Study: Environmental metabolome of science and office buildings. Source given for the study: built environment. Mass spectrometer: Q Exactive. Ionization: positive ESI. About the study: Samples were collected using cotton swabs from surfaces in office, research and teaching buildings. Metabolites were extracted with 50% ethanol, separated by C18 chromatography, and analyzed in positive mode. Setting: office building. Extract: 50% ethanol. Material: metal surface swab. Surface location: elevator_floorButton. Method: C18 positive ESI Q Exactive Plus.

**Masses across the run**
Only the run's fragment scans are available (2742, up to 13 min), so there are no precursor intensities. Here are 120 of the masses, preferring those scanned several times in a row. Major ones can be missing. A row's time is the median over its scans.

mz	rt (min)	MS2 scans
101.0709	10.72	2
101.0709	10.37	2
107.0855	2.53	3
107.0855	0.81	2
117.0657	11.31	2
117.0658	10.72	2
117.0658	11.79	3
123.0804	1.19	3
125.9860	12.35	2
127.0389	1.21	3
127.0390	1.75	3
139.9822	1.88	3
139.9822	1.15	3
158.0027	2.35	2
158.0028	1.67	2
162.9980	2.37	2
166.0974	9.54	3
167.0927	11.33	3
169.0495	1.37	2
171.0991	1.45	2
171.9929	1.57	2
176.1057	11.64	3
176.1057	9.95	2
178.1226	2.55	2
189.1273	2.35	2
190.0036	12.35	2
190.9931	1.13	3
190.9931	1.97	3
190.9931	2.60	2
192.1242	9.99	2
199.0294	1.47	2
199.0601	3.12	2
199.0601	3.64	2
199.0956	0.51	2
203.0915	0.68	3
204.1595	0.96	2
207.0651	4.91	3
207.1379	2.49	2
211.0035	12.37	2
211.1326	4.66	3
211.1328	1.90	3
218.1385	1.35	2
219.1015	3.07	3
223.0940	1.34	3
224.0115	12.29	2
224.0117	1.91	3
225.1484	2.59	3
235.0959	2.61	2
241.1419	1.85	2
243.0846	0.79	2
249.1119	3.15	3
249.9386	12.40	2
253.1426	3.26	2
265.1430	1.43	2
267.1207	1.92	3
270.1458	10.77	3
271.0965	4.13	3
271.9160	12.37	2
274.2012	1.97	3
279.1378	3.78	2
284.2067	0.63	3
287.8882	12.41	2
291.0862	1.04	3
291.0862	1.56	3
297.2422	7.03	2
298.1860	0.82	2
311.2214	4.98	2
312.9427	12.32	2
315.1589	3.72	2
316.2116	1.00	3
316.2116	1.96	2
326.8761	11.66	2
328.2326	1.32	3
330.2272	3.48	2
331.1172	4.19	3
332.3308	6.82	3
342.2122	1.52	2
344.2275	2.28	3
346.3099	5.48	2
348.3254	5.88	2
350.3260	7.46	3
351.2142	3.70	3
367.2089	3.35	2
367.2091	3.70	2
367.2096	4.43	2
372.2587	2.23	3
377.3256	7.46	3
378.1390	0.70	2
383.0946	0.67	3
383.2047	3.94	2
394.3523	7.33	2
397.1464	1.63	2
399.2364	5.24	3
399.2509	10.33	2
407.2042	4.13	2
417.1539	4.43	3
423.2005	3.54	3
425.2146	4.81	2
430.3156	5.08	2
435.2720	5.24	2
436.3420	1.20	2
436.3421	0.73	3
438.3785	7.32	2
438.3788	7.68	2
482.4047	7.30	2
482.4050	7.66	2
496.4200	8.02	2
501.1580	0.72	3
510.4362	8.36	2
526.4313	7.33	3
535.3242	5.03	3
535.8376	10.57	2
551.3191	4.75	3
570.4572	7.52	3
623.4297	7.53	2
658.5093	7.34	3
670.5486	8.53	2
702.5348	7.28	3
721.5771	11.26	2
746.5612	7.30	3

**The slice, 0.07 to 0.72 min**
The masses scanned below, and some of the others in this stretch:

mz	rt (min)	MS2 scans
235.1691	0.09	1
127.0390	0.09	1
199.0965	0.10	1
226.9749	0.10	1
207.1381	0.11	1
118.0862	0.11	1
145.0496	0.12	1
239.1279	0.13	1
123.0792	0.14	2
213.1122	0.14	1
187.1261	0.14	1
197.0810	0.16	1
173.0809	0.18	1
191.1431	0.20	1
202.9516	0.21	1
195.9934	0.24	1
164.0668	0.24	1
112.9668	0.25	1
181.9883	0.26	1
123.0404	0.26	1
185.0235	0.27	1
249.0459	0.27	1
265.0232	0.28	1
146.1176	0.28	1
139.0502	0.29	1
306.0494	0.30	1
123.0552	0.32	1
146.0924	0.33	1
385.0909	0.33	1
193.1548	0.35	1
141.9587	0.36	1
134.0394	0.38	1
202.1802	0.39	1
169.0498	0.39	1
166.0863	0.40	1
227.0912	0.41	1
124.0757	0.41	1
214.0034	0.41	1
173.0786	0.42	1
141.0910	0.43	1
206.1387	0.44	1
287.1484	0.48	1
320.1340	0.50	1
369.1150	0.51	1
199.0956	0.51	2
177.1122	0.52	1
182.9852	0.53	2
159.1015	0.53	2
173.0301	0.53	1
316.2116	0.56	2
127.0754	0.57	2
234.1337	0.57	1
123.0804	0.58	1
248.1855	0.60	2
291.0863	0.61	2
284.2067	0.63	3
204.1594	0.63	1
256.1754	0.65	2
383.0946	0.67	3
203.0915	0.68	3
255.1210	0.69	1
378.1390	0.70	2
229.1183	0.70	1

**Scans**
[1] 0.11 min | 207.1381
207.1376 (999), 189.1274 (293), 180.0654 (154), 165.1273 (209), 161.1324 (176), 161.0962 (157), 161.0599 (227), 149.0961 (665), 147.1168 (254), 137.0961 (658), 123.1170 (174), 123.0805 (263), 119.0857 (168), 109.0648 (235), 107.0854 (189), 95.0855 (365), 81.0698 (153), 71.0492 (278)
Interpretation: Ion formula C13H19O2+; adduct and structure open. (p = 0.99).
Structure candidates for C13H18O2 [M+H]+, most likely first:
  4-Oxo-b-ionone, CC(=O)C=CC1=C(C)C(=O)CCC1(C)C, p=0.11
  3,5,5-trimethyl-4-(3-oxobutylidene)cyclohex-2-en-1-one, CC(=O)CC=C1C(C)=CC(=O)CC1(C)C, p=0.03
  something else, p=0.86
Peaks:
  207.1376 C13H19O2+ (precursor)
  189.1274 C13H17O+ (loss of H2O)
  165.1273 C11H17O+ (loss of C2H2O)
  161.1324 C12H17+ (loss of CH2O2)
  161.0962 C11H13O+ (loss of C2H6O)
  149.0961 C10H13O+ (loss of C3H6O)
  147.1168 C11H15+ (loss of C2H4O2)
  137.0961 C9H13O+ (loss of C4H6O)
  123.1170 C9H15+ (loss of C4H4O2)
  123.0805 C8H11O+ (loss of C5H8O)
  119.0857 C9H11+ (loss of C4H8O2)
  109.0648 C7H9O+ (loss of C6H10O)
  107.0854 C8H11+ (loss of C5H8O2)
  95.0855 C7H11+ (loss of C6H8O2)
  81.0698 C6H9+ (loss of C7H10O2)
  71.0492 C4H7O+ (loss of C9H12O)

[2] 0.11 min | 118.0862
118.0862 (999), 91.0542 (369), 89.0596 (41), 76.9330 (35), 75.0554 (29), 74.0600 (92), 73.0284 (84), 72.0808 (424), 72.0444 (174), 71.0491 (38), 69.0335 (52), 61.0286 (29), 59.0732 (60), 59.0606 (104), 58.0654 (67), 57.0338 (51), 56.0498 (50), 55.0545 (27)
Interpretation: Ion formula C5H12NO2+; adduct and structure open. (p = 1.00).
Peaks:
  118.0862 C5H12NO2+ (precursor)
  89.0596 C4H9O2+ (loss of CH3N)
  74.0600 C3H8NO+ (loss of C2H4O)
  73.0284 C3H5O2+ (loss of C2H7N)
  72.0808 C4H10N+ (loss of CH2O2)
  72.0444 C3H6NO+ (loss of C2H6O)
  71.0491 C4H7O+ (loss of CH5NO)
  69.0335 C4H5O+
  61.0286 C2H5O2+ (loss of C3H7N)
  58.0654 C3H8N+ (loss of C2H4O2)
  57.0338 C3H5O+ (loss of C2H7NO)
  56.0498 C3H6N+ (loss of C2H6O2)
  55.0545 C4H7+ (loss of CH5NO2)

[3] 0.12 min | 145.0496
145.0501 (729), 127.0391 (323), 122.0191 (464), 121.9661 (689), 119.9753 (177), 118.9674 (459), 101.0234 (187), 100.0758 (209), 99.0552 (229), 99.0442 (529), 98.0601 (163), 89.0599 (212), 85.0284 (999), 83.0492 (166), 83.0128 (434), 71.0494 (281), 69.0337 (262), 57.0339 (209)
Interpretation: Ion formula C6H9O4+; adduct and structure open. (p = 1.00).
Peaks:
  145.0501 C6H9O4+ (precursor)
  127.0391 C6H7O3+ (loss of H2O)
  101.0234 C4H5O3+ (loss of C2H4O)
  99.0442 C5H7O2+ (loss of CH2O2)
  89.0599 C4H9O2+ (loss of C2O2)
  85.0284 C4H5O2+ (loss of C2H4O2)
  83.0492 C5H7O+ (loss of CH2O3)
  83.0128 C4H3O2+ (loss of C2H6O2)
  71.0494 C4H7O+ (loss of C2H2O3)
  69.0337 C4H5O+ (loss of C2H4O3)
  57.0339 C3H5O+ (loss of C3H4O3)

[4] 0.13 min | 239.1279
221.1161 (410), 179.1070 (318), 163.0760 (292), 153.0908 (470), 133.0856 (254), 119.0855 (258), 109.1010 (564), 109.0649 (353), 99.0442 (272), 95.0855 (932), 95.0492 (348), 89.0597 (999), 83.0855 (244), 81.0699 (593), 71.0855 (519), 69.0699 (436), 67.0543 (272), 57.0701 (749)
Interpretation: Ion C13H19O4+, likely [M+H]+ of C13H18O4; structure open. (p = 0.92).
Peaks:
  221.1161 C13H17O3+ (loss of H2O)
  179.1070 C11H15O2+ (loss of C2H4O2)
  163.0760 C10H11O2+ (loss of C3H8O2)
  153.0908 C9H13O2+ (loss of C4H6O2)
  133.0856 C6H13O3+ (loss of C7H6O)
  119.0855 C9H11+ (loss of C4H8O4)
  109.1010 C8H13+ (loss of C5H6O4)
  109.0649 C7H9O+ (loss of C6H10O3)
  99.0442 C5H7O2+ (loss of C8H12O2)
  95.0855 C7H11+ (loss of C6H8O4)
  95.0492 C6H7O+ (loss of C7H12O3)
  89.0597 C4H9O2+ (loss of C9H10O2)
  83.0855 C6H11+ (loss of C7H8O4)
  81.0699 C6H9+ (loss of C7H10O4)
  71.0855 C5H11+ (loss of C8H8O4)
  69.0699 C5H9+ (loss of C8H10O4)
  67.0543 C5H7+ (loss of C8H12O4)
  57.0701 C4H9+ (loss of C9H10O4)

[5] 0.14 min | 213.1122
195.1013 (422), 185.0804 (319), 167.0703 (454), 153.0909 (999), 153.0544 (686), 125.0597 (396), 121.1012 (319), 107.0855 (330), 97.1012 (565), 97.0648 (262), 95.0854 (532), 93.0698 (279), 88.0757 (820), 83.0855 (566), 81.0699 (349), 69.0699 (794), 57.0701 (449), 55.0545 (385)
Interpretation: Ion C11H17O4+, likely [M+H]+ of C11H16O4; structure open. (p = 0.93).
Peaks:
  195.1013 C11H15O3+ (loss of H2O)
  185.0804 C9H13O4+ (loss of C2H4)
  167.0703 C9H11O3+ (loss of C2H6O)
  153.0909 C9H13O2+ (loss of C2H4O2)
  153.0544 C8H9O3+ (loss of C3H8O)
  125.0597 C7H9O2+ (loss of C4H8O2)
  121.1012 C9H13+ (loss of C2H4O4)
  107.0855 C8H11+ (loss of C3H6O4)
  97.1012 C7H13+ (loss of C4H4O4)
  97.0648 C6H9O+ (loss of C5H8O3)
  95.0854 C7H11+ (loss of C4H6O4)
  93.0698 C7H9+ (loss of C4H8O4)
  83.0855 C6H11+ (loss of C5H6O4)
  81.0699 C6H9+ (loss of C5H8O4)
  69.0699 C5H9+ (loss of C6H8O4)
  57.0701 C4H9+ (loss of C7H8O4)
  55.0545 C4H7+ (loss of C7H10O4)

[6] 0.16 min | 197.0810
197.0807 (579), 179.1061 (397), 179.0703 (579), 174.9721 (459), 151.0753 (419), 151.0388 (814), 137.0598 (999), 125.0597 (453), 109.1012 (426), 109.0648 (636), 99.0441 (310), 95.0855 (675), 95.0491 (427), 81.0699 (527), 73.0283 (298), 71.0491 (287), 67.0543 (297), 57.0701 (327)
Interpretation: Ion C10H13O4+, likely [M+H]+ of C10H12O4; structure open. (p = 0.77).
Peaks:
  197.0807 C10H13O4+ (precursor)
  179.0703 C10H11O3+ (loss of H2O)
  151.0753 C9H11O2+ (loss of CH2O2)
  151.0388 C8H7O3+ (loss of C2H6O)
  137.0598 C8H9O2+ (loss of C2H4O2)
  125.0597 C7H9O2+ (loss of C3H4O2)
  109.1012 C8H13+ (loss of C2O4)
  109.0648 C7H9O+ (loss of C3H4O3)
  99.0441 C5H7O2+ (loss of C5H6O2)
  95.0855 C7H11+ (loss of C3H2O4)
  95.0491 C6H7O+ (loss of C4H6O3)
  81.0699 C6H9+ (loss of C4H4O4)
  73.0283 C3H5O2+ (loss of C7H8O2)
  71.0491 C4H7O+ (loss of C6H6O3)
  67.0543 C5H7+ (loss of C5H6O4)
  57.0701 C4H9+ (loss of C6H4O4)

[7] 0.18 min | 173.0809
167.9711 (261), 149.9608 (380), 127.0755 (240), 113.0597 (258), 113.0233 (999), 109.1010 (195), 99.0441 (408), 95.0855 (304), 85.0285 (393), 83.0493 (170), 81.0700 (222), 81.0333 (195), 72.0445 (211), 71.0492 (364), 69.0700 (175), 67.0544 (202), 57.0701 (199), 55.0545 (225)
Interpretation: Ion formula C8H13O4+; adduct and structure open. (p = 0.99).
Peaks:
  127.0755 C7H11O2+ (loss of CH2O2)
  113.0597 C6H9O2+ (loss of C2H4O2)
  113.0233 C5H5O3+ (loss of C3H8O)
  99.0441 C5H7O2+ (loss of C3H6O2)
  95.0855 C7H11+ (loss of CH2O4)
  85.0285 C4H5O2+ (loss of C4H8O2)
  83.0493 C5H7O+ (loss of C3H6O3)
  81.0700 C6H9+ (loss of C2H4O4)
  81.0333 C5H5O+ (loss of C3H8O3)
  71.0492 C4H7O+ (loss of C4H6O3)
  69.0700 C5H9+ (loss of C3H4O4)
  67.0544 C5H7+ (loss of C3H6O4)
  57.0701 C4H9+ (loss of C4H4O4)
  55.0545 C4H7+ (loss of C4H6O4)

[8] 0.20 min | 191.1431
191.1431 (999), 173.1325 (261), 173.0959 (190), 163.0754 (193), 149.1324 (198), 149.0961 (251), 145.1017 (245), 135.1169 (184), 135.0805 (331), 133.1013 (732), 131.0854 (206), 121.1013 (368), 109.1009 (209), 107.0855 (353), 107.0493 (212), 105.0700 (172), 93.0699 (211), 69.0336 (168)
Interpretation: The ion is best explained as C13H19O+.
Peaks:
  191.1431 C13H19O+ (precursor)
  173.1325 C13H17+ (loss of H2O)
  149.1324 C11H17+ (loss of C2H2O)
  149.0961 C10H13O+ (loss of C3H6)
  145.1017 C11H13+ (loss of C2H6O)
  135.1169 C10H15+ (loss of C3H4O)
  135.0805 C9H11O+ (loss of C4H8)
  133.1013 C10H13+ (loss of C3H6O)
  131.0854 C10H11+ (loss of C3H8O)
  121.1013 C9H13+ (loss of C4H6O)
  109.1009 C8H13+ (loss of C5H6O)
  107.0855 C8H11+ (loss of C5H8O)
  107.0493 C7H7O+ (loss of C6H12)
  105.0700 C8H9+ (loss of C5H10O)
  93.0699 C7H9+ (loss of C6H10O)
  69.0336 C4H5O+ (loss of C9H14)

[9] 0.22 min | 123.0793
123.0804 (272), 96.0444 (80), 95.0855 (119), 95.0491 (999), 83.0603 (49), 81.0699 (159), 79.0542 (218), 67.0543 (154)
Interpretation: Ion formula C8H11O+; adduct and structure open. (p = 0.92).
Peaks:
  123.0804 C8H11O+ (precursor)
  95.0855 C7H11+ (loss of CO)
  95.0491 C6H7O+ (loss of C2H4)
  81.0699 C6H9+ (loss of C2H2O)
  79.0542 C6H7+ (loss of C2H4O)
  67.0543 C5H7+ (loss of C3H4O)

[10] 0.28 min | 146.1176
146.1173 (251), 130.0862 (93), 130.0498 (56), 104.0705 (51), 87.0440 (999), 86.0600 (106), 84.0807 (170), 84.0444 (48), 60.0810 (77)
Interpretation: Ion formula C7H16NO2+; adduct and structure open. (p = 1.00).
Peaks:
  146.1173 C7H16NO2+ (precursor)
  130.0862 C6H12NO2+ (loss of CH4)
  104.0705 C4H10NO2+ (loss of C3H6)
  87.0440 C4H7O2+ (loss of C3H9N)
  86.0600 C4H8NO+ (loss of C3H8O)
  84.0807 C5H10N+ (loss of C2H6O2)
  84.0444 C4H6NO+
  60.0810 C3H10N+ (loss of C4H6O2)

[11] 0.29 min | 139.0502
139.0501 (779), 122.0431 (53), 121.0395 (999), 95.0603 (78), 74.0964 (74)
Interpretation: C6H6N2O2, seen as [M+H]+; assigned to Urocanic acid, O=C(O)C=Cc1cnc[nH]1. (p = 0.91). Likely class: Azoles.
Structure candidates for C6H6N2O2 [M+H]+, most likely first:
  Urocanic acid, O=C(O)C=Cc1cnc[nH]1, p=0.91
  2-(1H-pyrimidin-6-ylidene)acetic acid, O=C(O)C=C1C=CN=CN1, p=0.04
  something else, p=0.05
Peaks:
  139.0501 C6H7N2O2+ (precursor)
  121.0395 C6H5N2O+ (loss of H2O)
  95.0603 C5H7N2+ (loss of CO2)

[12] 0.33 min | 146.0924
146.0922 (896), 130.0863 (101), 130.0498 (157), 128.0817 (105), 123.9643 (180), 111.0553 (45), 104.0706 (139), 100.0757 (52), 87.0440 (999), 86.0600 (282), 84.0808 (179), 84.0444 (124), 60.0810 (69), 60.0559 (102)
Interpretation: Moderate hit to 4-guanidinobutanoic acid, NC(N)=NCCCC(=O)O; C5H11N3O2 as [M+H]+. The formula is firmer than the structure. (Organic acids and derivatives / Carboxylic acids and derivatives).
Peaks:
  146.0922 C5H12N3O2+ (precursor)
  128.0817 C5H10N3O+ (loss of H2O)
  111.0553 C5H7N2O+ (loss of H2O + NH3)
  104.0706 C4H10NO2+ (loss of CH2N2)
  87.0440 C4H7O2+ (loss of CH5N3)
  86.0600 C4H8NO+ (loss of CH4N2O)
  60.0810 C3H10N+ (loss of C2H2N2O2)

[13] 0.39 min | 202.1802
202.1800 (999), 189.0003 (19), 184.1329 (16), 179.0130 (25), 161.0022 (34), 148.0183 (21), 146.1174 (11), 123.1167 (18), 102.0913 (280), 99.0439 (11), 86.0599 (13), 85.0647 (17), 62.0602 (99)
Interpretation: Level 3: C11H23NO2 | [M+H]+ | 4-Hydroxy-1-(2-hydroxyethyl)-2,2,6,6-tetramethylpiperidine or isomer | CC1(C)CC(O)CC(C)(C)N1CCO.
Peaks:
  202.1800 C11H24NO2+ (precursor)
  146.1174 C7H16NO2+ (loss of C4H8)
  123.1167 C9H15+
  102.0913 C5H12NO+ (loss of C6H12O)
  85.0647 C5H9O+ (loss of C6H15NO)
  62.0602 C2H8NO+ (loss of C9H16O)

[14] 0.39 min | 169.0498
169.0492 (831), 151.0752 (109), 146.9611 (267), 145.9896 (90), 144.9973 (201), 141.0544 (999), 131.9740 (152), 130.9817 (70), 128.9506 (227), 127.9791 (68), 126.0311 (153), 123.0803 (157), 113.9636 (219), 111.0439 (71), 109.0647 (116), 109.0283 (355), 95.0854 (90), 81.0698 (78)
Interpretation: Ion C8H9O4+, likely [M+H]+ of C8H8O4; structure open. (p = 0.94).
Structure candidates for C8H8O4 [M+H]+, most likely first:
  2,6-Dimethoxyquinone, COC1=CC(=O)C=C(OC)C1=O, p=0.09
  2,5-dihydroxy-4-methoxybenzaldehyde, COc1cc(O)c(C=O)cc1O, p=0.05
  something else, p=0.86
Peaks:
  169.0492 C8H9O4+ (precursor)
  141.0544 C7H9O3+ (loss of CO)
  126.0311 C6H6O3+•
  111.0439 C6H7O2+ (loss of C2H2O2)
  109.0283 C6H5O2+ (loss of C2H4O2)
  81.0698 C6H9+ (loss of C2O4)

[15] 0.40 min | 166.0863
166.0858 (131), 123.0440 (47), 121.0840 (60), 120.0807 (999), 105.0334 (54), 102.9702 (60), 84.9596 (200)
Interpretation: Ion formula C9H12NO2+; adduct and structure open. (p = 1.00). Likely class: Carboxylic acids and derivatives.
Peaks:
  166.0858 C9H12NO2+ (precursor)
  123.0440 C7H7O2+ (loss of C2H5N)
  120.0807 C8H10N+ (loss of CH2O2)
  105.0334 C7H5O+ (loss of C2H7NO)

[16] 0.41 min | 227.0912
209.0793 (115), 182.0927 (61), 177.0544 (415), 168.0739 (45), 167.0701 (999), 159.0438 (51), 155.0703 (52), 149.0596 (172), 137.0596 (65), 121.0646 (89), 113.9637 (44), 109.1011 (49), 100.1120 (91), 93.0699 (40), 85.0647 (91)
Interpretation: Ion C11H15O5+, likely [M+H]+ of C11H14O5; structure open. (p = 0.97).
Peaks:
  177.0544 C10H9O3+
  167.0701 C9H11O3+ (loss of C2H4O2)
  159.0438 C10H7O2+
  155.0703 C8H11O3+ (loss of C3H4O2)
  149.0596 C9H9O2+ (loss of C2H6O3)
  137.0596 C8H9O2+ (loss of C3H6O3)
  121.0646 C8H9O+ (loss of C3H6O4)
  109.1011 C8H13+ (loss of C3H2O5)
  93.0699 C7H9+ (loss of C4H6O5)
  85.0647 C5H9O+ (loss of C6H6O4)

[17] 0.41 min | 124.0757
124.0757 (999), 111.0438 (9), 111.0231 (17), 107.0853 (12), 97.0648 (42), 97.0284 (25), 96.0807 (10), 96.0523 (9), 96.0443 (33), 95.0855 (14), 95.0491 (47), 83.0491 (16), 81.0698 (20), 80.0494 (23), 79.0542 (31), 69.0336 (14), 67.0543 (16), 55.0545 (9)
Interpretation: Ion formula C7H10NO+; adduct and structure open. (p = 0.97).
Peaks:
  124.0757 C7H10NO+ (precursor)
  97.0648 C6H9O+ (loss of HCN)
  96.0807 C6H10N+ (loss of CO)
  96.0443 C5H6NO+ (loss of C2H4)
  95.0491 C6H7O+ (loss of CH3N)
  83.0491 C5H7O+ (loss of C2H3N)
  81.0698 C6H9+ (loss of HNCO)
  80.0494 C5H6N+ (loss of C2H4O)
  79.0542 C6H7+ (loss of CH3NO)
  69.0336 C4H5O+ (loss of C3H5N)
  67.0543 C5H7+ (loss of C2H3NO)
  55.0545 C4H7+ (loss of C3H3NO)

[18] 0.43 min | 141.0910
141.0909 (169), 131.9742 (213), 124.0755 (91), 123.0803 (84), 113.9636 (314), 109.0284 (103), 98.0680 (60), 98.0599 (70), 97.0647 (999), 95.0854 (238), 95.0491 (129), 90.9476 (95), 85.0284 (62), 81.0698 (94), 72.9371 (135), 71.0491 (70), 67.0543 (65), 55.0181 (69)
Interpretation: Ion formula C8H13O2+; adduct and structure open. (p = 0.99).
Peaks:
  141.0909 C8H13O2+ (precursor)
  123.0803 C8H11O+ (loss of H2O)
  97.0647 C6H9O+ (loss of C2H4O)
  95.0854 C7H11+ (loss of CH2O2)
  95.0491 C6H7O+ (loss of C2H6O)
  85.0284 C4H5O2+ (loss of C4H8)
  81.0698 C6H9+ (loss of C2H4O2)
  71.0491 C4H7O+ (loss of C4H6O)
  67.0543 C5H7+ (loss of C3H6O2)
  55.0181 C3H3O+ (loss of C5H10O)

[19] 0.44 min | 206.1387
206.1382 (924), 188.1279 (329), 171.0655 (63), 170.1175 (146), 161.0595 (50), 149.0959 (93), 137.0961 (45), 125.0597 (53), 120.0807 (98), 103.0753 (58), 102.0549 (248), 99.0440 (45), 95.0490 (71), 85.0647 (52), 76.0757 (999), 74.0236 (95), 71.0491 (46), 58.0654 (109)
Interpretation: [M+H]+ of C9H19NO4. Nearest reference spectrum Dexpanthenol, CC(C)(CO)C(O)C(=O)NCCCO; the fit is partial, so an isomer is as likely. (Lipids and lipid-like molecules > Fatty Acyls).
Peaks:
  206.1382 C9H20NO4+ (precursor)
  188.1279 C9H18NO3+ (loss of H2O)
  170.1175 C9H16NO2+ (loss of 2 H2O)
  103.0753 C5H11O2+ (loss of C4H9NO2)
  102.0549 C4H8NO2+ (loss of C5H12O2)
  95.0490 C6H7O+
  85.0647 C5H9O+ (loss of C4H11NO3)
  76.0757 C3H10NO+ (loss of C6H10O3)
  74.0236 C2H4NO2+ (loss of C7H16O2)
  58.0654 C3H8N+ (loss of C6H12O4)

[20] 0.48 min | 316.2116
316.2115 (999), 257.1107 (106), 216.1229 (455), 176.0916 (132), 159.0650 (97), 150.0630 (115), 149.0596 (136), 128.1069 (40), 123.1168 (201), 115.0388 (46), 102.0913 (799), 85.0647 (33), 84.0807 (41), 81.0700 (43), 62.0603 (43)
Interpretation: Ion C16H30NO5+, likely [M+H]+ of C16H29NO5; structure open. (p = 0.98).
Structure candidates for C16H29NO5 [M+H]+, most likely first:
  COC(=O)CCC(=O)OCCN1C(C)(C)CC(O)CC1(C)C, p=0.44
  C=C(CC(=O)OC)OOCCN1C(C)(C)CC(O)CC1(C)C, p=0.16
  COC(=O)CCC(=O)OCCN1C(C)(C)CCC(O)C1(C)C, p=0.06
  something else, p=0.34
Peaks:
  316.2115 C16H30NO5+ (precursor)
  216.1229 C10H18NO4+ (loss of C6H12O)
  176.0916 C7H14NO4+ (loss of C9H16O)
  159.0650 C7H11O4+ (loss of C9H19NO)
  149.0596 C9H9O2+
  128.1069 C7H14NO+ (loss of C9H16O4)
  123.1168 C9H15+ (loss of C7H15NO5)
  115.0388 C5H7O3+
  102.0913 C5H12NO+
  85.0647 C5H9O+
  84.0807 C5H10N+
  81.0700 C6H9+
  62.0603 C2H8NO+

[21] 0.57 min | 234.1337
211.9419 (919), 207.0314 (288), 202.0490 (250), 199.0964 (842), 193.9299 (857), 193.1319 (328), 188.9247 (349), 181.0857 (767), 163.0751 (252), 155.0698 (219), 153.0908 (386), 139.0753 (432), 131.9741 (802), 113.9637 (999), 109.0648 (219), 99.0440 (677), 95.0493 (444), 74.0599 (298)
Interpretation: Ion formula C10H20NO5+; adduct and structure open. (p = 0.93).
Peaks:
  199.0964 C10H15O4+ (loss of H2O + NH3)
  181.0857 C10H13O3+ (loss of 2 H2O + NH3)
  163.0751 C10H11O2+
  155.0698 C8H11O3+
  153.0908 C9H13O2+
  139.0753 C8H11O2+
  109.0648 C7H9O+
  99.0440 C5H7O2+ (loss of C5H13NO3)
  95.0493 C6H7O+

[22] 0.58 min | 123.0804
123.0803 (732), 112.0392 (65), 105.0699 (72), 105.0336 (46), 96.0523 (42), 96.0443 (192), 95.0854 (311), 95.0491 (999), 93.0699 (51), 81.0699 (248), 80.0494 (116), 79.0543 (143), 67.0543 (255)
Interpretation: Ion C8H11O+, likely [M+H]+ of C8H10O; structure open. (p = 0.85).
Peaks:
  123.0803 C8H11O+ (precursor)
  105.0699 C8H9+ (loss of H2O)
  95.0854 C7H11+ (loss of CO)
  95.0491 C6H7O+ (loss of C2H4)
  93.0699 C7H9+ (loss of CH2O)
  81.0699 C6H9+ (loss of C2H2O)
  79.0543 C6H7+ (loss of C2H4O)
  67.0543 C5H7+ (loss of C3H4O)

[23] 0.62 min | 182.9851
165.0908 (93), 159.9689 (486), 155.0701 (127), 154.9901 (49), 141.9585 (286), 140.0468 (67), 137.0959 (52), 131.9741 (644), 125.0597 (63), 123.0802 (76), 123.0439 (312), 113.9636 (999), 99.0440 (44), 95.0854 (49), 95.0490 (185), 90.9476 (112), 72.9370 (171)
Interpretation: Reads as iron adduct ion (FeC5H7N2O2+). (p = 0.88)

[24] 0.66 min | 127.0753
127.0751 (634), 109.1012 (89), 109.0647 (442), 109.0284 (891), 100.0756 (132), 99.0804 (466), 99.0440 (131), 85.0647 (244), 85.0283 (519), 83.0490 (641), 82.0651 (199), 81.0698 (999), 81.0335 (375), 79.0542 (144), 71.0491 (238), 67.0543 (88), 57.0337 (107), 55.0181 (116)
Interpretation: Ion C7H11O2+, likely [M+H]+ of C7H10O2; structure open. (p = 0.80).
Peaks:
  127.0751 C7H11O2+ (precursor)
  109.0647 C7H9O+ (loss of H2O)
  99.0804 C6H11O+ (loss of CO)
  99.0440 C5H7O2+ (loss of C2H4)
  85.0647 C5H9O+ (loss of C2H2O)
  85.0283 C4H5O2+ (loss of C3H6)
  83.0490 C5H7O+ (loss of C2H4O)
  81.0698 C6H9+ (loss of CH2O2)
  81.0335 C5H5O+ (loss of C2H6O)
  79.0542 C6H7+ (loss of CH4O2)
  71.0491 C4H7O+ (loss of C3H4O)
  67.0543 C5H7+ (loss of C2H4O2)
  57.0337 C3H5O+ (loss of C4H6O)
  55.0181 C3H3O+ (loss of C4H8O)

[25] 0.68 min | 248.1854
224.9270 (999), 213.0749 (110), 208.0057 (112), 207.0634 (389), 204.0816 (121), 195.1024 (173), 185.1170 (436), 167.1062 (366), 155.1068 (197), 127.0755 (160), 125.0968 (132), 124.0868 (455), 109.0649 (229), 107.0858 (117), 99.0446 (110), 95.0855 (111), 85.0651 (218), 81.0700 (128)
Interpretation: Ion formula probably C12H26NO4+.

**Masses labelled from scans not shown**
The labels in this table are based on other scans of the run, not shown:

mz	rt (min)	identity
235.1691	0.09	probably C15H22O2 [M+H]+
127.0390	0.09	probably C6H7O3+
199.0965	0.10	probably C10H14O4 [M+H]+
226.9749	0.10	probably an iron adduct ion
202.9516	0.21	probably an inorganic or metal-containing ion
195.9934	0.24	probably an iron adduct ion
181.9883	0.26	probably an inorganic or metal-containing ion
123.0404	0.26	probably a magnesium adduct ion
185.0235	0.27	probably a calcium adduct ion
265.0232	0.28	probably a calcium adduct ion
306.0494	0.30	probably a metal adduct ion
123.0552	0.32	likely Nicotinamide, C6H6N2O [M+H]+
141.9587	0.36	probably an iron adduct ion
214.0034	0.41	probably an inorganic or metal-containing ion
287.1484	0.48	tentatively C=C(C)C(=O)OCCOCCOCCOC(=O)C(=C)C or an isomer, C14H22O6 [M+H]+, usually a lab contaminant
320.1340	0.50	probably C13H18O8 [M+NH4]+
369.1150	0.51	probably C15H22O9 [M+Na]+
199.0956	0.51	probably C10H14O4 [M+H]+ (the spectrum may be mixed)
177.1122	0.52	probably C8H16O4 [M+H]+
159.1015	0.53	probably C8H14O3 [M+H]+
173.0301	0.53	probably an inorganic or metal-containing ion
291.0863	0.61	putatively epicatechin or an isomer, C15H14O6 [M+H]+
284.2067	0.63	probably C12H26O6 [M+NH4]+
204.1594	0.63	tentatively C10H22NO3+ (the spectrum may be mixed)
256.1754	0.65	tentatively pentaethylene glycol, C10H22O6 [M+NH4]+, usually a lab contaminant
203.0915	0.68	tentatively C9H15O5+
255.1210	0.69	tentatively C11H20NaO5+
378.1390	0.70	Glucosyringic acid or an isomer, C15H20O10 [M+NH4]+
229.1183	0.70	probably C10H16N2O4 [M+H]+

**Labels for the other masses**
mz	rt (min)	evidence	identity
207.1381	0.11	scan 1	C13H19O2+
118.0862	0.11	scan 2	C5H12NO2+
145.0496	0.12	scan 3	C6H9O4+
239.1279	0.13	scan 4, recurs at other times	probably C13H18O4 [M+H]+ (perhaps background, or a peak's tail)
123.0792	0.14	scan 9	C8H11O+
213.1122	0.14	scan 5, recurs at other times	probably C11H16O4 [M+H]+ (perhaps background, or a peak's tail)
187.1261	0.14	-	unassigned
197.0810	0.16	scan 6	probably C10H12O4 [M+H]+
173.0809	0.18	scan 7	C8H13O4+
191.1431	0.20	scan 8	C13H19O+
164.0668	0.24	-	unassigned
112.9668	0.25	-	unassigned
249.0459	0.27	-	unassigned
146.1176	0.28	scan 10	C7H16NO2+
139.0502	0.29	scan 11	Urocanic acid, C6H6N2O2 [M+H]+
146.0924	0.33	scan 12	tentatively 4-guanidinobutanoic acid or an isomer, C5H11N3O2 [M+H]+
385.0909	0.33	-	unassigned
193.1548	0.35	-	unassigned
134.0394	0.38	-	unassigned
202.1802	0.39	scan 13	tentatively 4-Hydroxy-1-(2-hydroxyethyl)-2,2,6,6-tetramethylpiperidine or an isomer, C11H23NO2 [M+H]+, usually a lab contaminant
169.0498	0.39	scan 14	probably C8H8O4 [M+H]+
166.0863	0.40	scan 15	C9H12NO2+
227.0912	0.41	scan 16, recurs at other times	probably C11H14O5 [M+H]+ (perhaps background, or a peak's tail)
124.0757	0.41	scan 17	C7H10NO+
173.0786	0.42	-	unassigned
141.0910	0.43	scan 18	C8H13O2+
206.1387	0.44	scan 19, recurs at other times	tentatively Dexpanthenol or an isomer, C9H19NO4 [M+H]+ (perhaps background, or a peak's tail)
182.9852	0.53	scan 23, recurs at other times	probably an iron adduct ion (perhaps background, or a peak's tail)
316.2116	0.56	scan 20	probably C16H29NO5 [M+H]+
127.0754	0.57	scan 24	probably C7H10O2 [M+H]+
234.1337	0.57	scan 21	C10H20NO5+
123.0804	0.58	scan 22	probably C8H10O [M+H]+
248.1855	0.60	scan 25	tentatively C12H26NO4+
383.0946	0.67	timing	probably [M+Na]+ of the molecule that gives 378.1390 (Glucosyringic acid or an isomer)

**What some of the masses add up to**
- At 0.70 min, 2 masses probably come from one molecule, Glucosyringic acid or an isomer (C15H20O10): 378.1390 [M+NH4]+ and 383.0946 [M+Na]+.